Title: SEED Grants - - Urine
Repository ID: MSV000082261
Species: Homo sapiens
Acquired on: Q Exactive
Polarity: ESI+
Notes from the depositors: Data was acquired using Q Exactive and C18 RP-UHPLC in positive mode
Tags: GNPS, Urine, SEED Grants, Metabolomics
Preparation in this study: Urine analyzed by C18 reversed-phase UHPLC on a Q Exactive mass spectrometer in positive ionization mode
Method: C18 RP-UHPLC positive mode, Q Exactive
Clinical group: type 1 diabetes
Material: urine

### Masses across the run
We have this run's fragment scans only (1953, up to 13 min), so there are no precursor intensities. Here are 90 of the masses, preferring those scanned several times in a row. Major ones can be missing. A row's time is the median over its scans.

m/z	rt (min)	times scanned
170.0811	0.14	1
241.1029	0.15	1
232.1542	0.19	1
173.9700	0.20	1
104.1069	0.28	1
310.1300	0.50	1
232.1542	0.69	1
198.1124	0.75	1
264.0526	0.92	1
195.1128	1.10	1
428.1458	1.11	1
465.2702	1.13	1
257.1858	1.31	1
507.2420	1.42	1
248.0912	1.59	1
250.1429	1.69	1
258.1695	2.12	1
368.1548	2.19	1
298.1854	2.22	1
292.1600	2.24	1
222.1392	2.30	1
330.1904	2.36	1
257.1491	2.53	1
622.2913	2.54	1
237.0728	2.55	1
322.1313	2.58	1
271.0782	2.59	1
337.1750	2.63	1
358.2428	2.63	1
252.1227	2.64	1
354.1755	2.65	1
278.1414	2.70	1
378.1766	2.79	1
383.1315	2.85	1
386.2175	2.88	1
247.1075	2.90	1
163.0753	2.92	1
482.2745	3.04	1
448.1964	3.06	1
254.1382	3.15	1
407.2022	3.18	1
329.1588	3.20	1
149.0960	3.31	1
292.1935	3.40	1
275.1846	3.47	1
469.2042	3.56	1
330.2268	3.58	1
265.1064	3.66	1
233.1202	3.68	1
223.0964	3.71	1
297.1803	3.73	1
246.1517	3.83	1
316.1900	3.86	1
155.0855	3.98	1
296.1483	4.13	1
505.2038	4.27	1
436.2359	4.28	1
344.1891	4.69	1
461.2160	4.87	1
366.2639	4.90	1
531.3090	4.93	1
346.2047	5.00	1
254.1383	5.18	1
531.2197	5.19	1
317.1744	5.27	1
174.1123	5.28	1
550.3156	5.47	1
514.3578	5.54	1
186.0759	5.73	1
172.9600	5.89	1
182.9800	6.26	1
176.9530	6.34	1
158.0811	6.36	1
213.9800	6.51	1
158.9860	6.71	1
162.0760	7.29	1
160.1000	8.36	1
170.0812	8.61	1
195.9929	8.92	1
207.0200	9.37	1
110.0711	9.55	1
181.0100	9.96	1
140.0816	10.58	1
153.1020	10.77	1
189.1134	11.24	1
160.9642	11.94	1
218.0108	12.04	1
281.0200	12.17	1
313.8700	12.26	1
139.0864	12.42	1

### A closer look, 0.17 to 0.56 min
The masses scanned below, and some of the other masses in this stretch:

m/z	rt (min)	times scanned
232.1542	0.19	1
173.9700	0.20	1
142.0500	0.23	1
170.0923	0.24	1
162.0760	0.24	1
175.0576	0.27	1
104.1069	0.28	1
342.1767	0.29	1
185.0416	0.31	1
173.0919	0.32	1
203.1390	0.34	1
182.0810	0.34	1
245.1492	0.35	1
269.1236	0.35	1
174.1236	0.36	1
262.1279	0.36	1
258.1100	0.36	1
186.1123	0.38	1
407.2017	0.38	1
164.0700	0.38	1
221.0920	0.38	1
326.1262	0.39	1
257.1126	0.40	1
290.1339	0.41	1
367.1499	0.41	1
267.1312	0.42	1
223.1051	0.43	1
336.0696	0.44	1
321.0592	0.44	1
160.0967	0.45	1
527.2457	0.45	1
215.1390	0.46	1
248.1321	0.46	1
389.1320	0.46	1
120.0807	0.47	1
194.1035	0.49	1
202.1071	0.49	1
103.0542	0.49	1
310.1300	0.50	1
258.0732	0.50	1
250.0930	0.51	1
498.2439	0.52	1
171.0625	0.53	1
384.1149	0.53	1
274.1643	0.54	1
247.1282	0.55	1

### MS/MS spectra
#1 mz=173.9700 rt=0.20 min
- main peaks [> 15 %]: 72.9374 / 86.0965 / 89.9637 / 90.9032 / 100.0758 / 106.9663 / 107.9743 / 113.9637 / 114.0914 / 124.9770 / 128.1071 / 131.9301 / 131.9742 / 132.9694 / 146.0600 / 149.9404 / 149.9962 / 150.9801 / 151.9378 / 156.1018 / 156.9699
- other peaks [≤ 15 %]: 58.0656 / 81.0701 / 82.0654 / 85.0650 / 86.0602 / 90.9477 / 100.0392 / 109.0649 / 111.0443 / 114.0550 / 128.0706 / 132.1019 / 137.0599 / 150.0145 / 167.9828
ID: Likely inorganic or metal-containing ion. Estimated probability 0.80.

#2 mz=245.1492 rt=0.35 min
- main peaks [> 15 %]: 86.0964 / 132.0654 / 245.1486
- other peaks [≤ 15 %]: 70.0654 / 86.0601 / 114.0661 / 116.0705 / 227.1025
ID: [M+H]+ of C11H20N2O4; a weak lead is CC(C)CC(N)C(=O)N1CC(O)CC1C(=O)O or something close to it. Estimated probability 0.69. Class: Carboxylic acids and derivatives.
Assigned peaks:
  245.1486: C11H21N2O4+ precursor
  132.0654: C5H10NO3+
  116.0705: C5H10NO2+
  86.0964: C5H12N+
  86.0601: C4H8NO+
  70.0654: C4H8N+

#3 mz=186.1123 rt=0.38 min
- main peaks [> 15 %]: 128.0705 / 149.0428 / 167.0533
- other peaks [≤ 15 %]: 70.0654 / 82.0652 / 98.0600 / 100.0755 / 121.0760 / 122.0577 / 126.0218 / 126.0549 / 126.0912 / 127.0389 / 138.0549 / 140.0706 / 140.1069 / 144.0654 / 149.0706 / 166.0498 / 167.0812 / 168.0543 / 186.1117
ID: Likely formula C9H15NO3 ([M+H]+, ion C9H16NO3+). Estimated probability 0.73.
Assigned peaks:
  186.1117: C9H16NO3+ precursor
  144.0654: C6H10NO3+
  140.1069: C8H14NO+
  140.0706: C7H10NO2+
  138.0549: C7H8NO2+
  128.0705: C6H10NO2+
  127.0389: C6H7O3+
  126.0912: C7H12NO+
  126.0549: C6H8NO2+
  100.0755: C5H10NO+
  98.0600: C5H8NO+
  82.0652: C5H8N+
  70.0654: C4H8N+

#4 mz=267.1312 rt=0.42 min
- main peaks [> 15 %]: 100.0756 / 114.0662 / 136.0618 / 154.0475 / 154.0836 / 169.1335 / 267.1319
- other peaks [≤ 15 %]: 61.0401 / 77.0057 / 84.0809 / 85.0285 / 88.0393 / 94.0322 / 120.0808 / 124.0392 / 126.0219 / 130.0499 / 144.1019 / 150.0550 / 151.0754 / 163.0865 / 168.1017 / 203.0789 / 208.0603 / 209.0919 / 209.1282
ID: Comes out with scan 2, and together they fit one molecule, C11H20N2O4, as [M+H]+ there and [M+Na]+ here. The ion is then C11H20N2NaO4+.
Assigned peaks:
  267.1319: C11H20N2NaO4+ precursor
  209.1282: C11H17N2O2+
  169.1335: C9H17N2O+
  168.1017: C9H14NO2+
  163.0865: C9H11N2O+
  154.0836: C6H13NNaO2+
  154.0475: C5H9NNaO3+
  151.0754: C9H11O2+
  150.0550: C8H8NO2+
  144.1019: C7H14NO2+
  130.0499: C5H8NO3+
  124.0392: C6H6NO2+
  120.0808: C8H10N+
  100.0756: C5H10NO+
  88.0393: C3H6NO2+
  85.0285: C4H5O2+
  84.0809: C5H10N+

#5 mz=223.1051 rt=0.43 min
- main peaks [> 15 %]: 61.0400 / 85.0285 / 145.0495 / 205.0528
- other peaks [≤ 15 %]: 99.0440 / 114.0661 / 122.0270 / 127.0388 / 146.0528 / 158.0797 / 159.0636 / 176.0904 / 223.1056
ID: Best ion formula, uncertain: C9H16N2NaO3+. Another ion of the same compound would help confirm this. Estimated probability 0.68.
Assigned peaks:
  223.1056: C9H16N2NaO3+ precursor
  127.0388: C6H7O3+
  99.0440: C5H7O2+
  85.0285: C4H5O2+

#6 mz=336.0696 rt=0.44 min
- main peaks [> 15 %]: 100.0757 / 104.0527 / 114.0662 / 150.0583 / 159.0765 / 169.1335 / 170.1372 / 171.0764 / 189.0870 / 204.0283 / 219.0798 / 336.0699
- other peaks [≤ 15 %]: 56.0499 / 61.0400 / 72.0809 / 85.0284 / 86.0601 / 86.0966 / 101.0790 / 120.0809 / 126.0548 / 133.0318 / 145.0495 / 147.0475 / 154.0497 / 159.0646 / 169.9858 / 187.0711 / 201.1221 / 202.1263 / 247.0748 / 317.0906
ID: Formula candidates: C9H15N5O7P+, score 0.18. Losses from the precursor: C5H8O4 to 204.0283. Low-mass fragments fit 171.0764 C7H11N2O3+, 159.0765 C6H11N2O3+, 154.0497 C7H8NO3+, 126.0548 C6H8NO2+, 120.0809 C8H10N+, 114.0662 C4H8N3O+, 100.0757 C5H10NO+, 86.0966 C5H12N+, 86.0601 C4H8NO+, 85.0284 C4H5O2+, 56.0499 C3H6N+.

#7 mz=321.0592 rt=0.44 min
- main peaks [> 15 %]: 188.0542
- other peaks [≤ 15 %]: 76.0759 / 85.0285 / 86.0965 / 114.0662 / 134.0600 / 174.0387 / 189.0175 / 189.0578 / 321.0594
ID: Losses from the precursor: C5H8O4 to 189.0175. Low-mass fragments fit 114.0662 C4H8N3O+, 85.0285 C4H5O2+, 76.0759 C3H10NO+.

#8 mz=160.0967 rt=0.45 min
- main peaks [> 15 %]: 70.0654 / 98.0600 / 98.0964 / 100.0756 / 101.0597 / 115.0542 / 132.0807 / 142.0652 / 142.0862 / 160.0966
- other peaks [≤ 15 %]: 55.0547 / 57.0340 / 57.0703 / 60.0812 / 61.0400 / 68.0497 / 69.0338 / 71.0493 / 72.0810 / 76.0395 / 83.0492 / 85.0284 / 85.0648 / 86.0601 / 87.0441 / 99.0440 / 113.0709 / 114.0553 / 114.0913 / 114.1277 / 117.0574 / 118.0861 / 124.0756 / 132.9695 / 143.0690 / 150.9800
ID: Likely formula C7H13NO3 ([M+H]+, ion C7H14NO3+). Estimated probability 0.78.
Assigned peaks:
  160.0966: C7H14NO3+ precursor
  142.0862: C7H12NO2+
  124.0756: C7H10NO+
  118.0861: C5H12NO2+
  114.0913: C6H12NO+
  114.0553: C5H8NO2+
  101.0597: C5H9O2+
  100.0756: C5H10NO+
  99.0440: C5H7O2+
  98.0964: C6H12N+
  98.0600: C5H8NO+
  87.0441: C4H7O2+
  86.0601: C4H8NO+
  85.0648: C5H9O+
  85.0284: C4H5O2+
  83.0492: C5H7O+
  76.0395: C2H6NO2+
  72.0810: C4H10N+
  71.0493: C4H7O+
  70.0654: C4H8N+
  69.0338: C4H5O+
  68.0497: C4H6N+
  60.0812: C3H10N+
  57.0703: C4H9+
  57.0340: C3H5O+
  55.0547: C4H7+

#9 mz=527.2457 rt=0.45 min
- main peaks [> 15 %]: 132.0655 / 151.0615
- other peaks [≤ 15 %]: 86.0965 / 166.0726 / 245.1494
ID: Low-mass fragments fit 151.0615 C6H7N4O+, 132.0655 C5H10NO3+, 86.0965 C5H12N+.

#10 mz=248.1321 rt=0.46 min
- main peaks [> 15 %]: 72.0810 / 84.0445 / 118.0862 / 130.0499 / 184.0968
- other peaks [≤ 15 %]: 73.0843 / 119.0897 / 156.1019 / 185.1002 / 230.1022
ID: [M+H]+ of C10H18N2O5; best candidate, uncertain: gamma-glutamylvaline, CC(C)C(NC(=O)CCC(N)C(=O)O)C(=O)O. Estimated probability 0.63. Class: Carboxylic acids and derivatives. What was isolated is the M+1 isotope of that ion.

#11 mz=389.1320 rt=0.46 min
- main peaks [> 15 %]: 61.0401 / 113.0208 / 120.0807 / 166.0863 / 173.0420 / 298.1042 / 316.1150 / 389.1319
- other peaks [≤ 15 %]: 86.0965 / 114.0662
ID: Best ion formula, uncertain: C17H22N2NaO7+. Estimated probability 0.67.
Assigned peaks:
  389.1319: C17H22N2NaO7+ precursor
  316.1150: C15H19NNaO5+
  298.1042: C15H17NNaO4+
  173.0420: C5H10NaO5+
  166.0863: C9H12NO2+
  120.0807: C8H10N+
  113.0208: C3H6NaO3+
  86.0965: C5H12N+
Structure candidates for C17H22N2O7 [M+Na]+, most likely first:
  O=C(O)C1Cc2c([nH]c3ccccc23)C(C(O)C(O)C(O)C(O)CO)N1 0.49
  Tryptophan 2-C-mannoside, NC(Cc1c(C2OC(CO)C(O)C(O)C2O)[nH]c2ccccc12)C(=O)O 0.04
  other 0.47

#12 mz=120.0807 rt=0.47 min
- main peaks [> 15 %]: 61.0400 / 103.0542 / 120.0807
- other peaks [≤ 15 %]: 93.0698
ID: Ion formula C8H10N+; adduct and structure open. May be an in-source fragment.

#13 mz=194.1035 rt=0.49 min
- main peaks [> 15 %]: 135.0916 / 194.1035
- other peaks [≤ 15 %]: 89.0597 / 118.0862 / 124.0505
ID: Likely formula C8H11N5O ([M+H]+, ion C8H12N5O+).

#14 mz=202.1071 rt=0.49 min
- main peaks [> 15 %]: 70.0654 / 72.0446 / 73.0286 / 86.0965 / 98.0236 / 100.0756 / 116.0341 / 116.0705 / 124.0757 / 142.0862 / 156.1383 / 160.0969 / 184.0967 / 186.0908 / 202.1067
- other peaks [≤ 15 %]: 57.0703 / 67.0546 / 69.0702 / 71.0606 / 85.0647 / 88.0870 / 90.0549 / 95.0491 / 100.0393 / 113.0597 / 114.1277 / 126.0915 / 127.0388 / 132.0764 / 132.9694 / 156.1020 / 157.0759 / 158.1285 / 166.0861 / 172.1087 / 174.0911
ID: Ion formula C9H16NO4+; adduct and structure open. Estimated probability 1.00.
Assigned peaks:
  202.1067: C9H16NO4+ precursor
  184.0967: C9H14NO3+
  166.0861: C9H12NO2+
  160.0969: C7H14NO3+
  156.1020: C8H14NO2+
  142.0862: C7H12NO2+
  127.0388: C6H7O3+
  126.0915: C7H12NO+
  124.0757: C7H10NO+
  116.0705: C5H10NO2+
  116.0341: C4H6NO3+
  114.1277: C7H16N+
  113.0597: C6H9O2+
  100.0756: C5H10NO+
  100.0393: C4H6NO2+
  98.0236: C4H4NO2+
  95.0491: C6H7O+
  90.0549: C3H8NO2+
  86.0965: C5H12N+
  85.0647: C5H9O+
  73.0286: C3H5O2+
  72.0446: C3H6NO+
  70.0654: C4H8N+
  69.0702: C5H9+
  67.0546: C5H7+
  57.0703: C4H9+

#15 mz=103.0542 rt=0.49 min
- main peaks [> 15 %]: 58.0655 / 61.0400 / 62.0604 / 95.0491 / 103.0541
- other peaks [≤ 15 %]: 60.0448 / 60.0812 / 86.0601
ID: Ion formula C8H7+; adduct and structure open. Another ion of the same compound would help confirm this. Much of the strong signal is not assigned to this ion.

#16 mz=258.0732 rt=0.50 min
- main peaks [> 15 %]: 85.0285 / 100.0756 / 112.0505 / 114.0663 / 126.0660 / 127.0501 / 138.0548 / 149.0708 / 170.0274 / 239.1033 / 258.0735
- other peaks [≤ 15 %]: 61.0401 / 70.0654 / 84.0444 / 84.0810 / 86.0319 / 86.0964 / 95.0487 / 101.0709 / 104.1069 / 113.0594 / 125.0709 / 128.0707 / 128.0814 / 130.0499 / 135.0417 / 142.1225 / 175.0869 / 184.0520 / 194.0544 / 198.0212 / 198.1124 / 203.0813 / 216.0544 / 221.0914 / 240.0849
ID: Best ion formula, uncertain: C9H17KNO5+. Another ion of the same compound would help confirm this.

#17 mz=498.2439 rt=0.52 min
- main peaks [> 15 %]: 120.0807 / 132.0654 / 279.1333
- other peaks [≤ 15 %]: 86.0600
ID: Formula candidates: C23H36N3O9+, score 0.34. Low-mass fragments fit 132.0654 C5H10NO3+, 120.0807 C8H10N+, 86.0600 C4H8NO+. Possible markers: 120.0807 (phenylalanine immonium).

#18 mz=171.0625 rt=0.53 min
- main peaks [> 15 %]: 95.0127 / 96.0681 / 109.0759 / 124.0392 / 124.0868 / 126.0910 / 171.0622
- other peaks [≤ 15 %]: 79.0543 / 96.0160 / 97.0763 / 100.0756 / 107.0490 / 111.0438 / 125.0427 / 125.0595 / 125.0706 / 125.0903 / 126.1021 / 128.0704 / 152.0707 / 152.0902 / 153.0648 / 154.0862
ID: Best ion formula, uncertain: C6H12NaO4+. This scan alone may not settle the call. Much of the strong signal is not assigned to this ion.

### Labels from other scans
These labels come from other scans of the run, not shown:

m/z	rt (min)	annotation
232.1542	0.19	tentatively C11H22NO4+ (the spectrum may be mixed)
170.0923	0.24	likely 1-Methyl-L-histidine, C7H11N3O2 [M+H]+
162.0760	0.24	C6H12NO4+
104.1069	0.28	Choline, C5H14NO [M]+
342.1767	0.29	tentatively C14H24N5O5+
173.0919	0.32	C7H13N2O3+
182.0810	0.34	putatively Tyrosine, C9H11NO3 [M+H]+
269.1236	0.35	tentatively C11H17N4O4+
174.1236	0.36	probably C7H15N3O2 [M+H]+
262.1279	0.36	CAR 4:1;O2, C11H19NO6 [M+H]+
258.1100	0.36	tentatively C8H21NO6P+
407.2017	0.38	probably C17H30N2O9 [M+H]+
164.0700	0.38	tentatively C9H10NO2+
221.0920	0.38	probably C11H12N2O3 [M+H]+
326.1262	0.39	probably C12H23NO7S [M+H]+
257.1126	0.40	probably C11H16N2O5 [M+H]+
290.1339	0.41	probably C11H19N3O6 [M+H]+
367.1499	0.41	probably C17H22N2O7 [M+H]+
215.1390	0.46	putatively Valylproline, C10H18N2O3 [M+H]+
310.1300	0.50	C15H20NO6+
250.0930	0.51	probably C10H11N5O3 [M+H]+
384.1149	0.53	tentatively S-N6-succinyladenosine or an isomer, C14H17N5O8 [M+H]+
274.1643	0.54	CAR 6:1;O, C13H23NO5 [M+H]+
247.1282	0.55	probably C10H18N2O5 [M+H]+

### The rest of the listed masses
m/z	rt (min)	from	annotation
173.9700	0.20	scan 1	probably an inorganic or metal-containing ion
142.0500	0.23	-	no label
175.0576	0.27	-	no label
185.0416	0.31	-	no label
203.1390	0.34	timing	probably [M+NH4]+ of the molecule that gives 186.1123 (C9H15NO3)
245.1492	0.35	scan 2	tentatively CC(C)CC(N)C(=O)N1CC(O)CC1C(=O)O or an isomer, C11H20N2O4 [M+H]+
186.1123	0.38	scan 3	probably C9H15NO3 [M+H]+
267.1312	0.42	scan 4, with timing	probably [M+Na]+ of the molecule that gives 245.1492 (tentatively CC(C)CC(N)C(=O)N1CC(O)CC1C(=O)O or an isomer)
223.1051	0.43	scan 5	tentatively C9H16N2NaO3+
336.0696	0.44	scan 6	no label
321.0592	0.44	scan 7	no label
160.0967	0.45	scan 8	probably C7H13NO3 [M+H]+
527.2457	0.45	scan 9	no label
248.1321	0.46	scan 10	perhaps an isotope peak of C10H19N2O5+
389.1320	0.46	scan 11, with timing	probably [M+Na]+ of the molecule that gives 367.1499 (C17H22N2O7)
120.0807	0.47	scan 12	probably C8H10N+
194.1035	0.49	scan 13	probably C8H11N5O [M+H]+
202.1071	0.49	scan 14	C9H16NO4+
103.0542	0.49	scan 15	probably C8H7+ (the spectrum may be mixed)
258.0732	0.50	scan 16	tentatively C9H17KNO5+
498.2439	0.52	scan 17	no label
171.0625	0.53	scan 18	tentatively C6H12NaO4+ (the spectrum may be mixed)

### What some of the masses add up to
- At 0.35 min, 2 masses probably come from one molecule, tentatively CC(C)CC(N)C(=O)N1CC(O)CC1C(=O)O or an isomer (C11H20N2O4): 245.1492 [M+H]+ and 267.1312 [M+Na]+.
- At 0.38 min, 2 masses probably come from one molecule, C9H15NO3: 186.1123 [M+H]+ and 203.1390 [M+NH4]+.
- At 0.41 min, 2 masses probably come from one molecule, C17H22N2O7: 367.1499 [M+H]+ and 389.1320 [M+Na]+.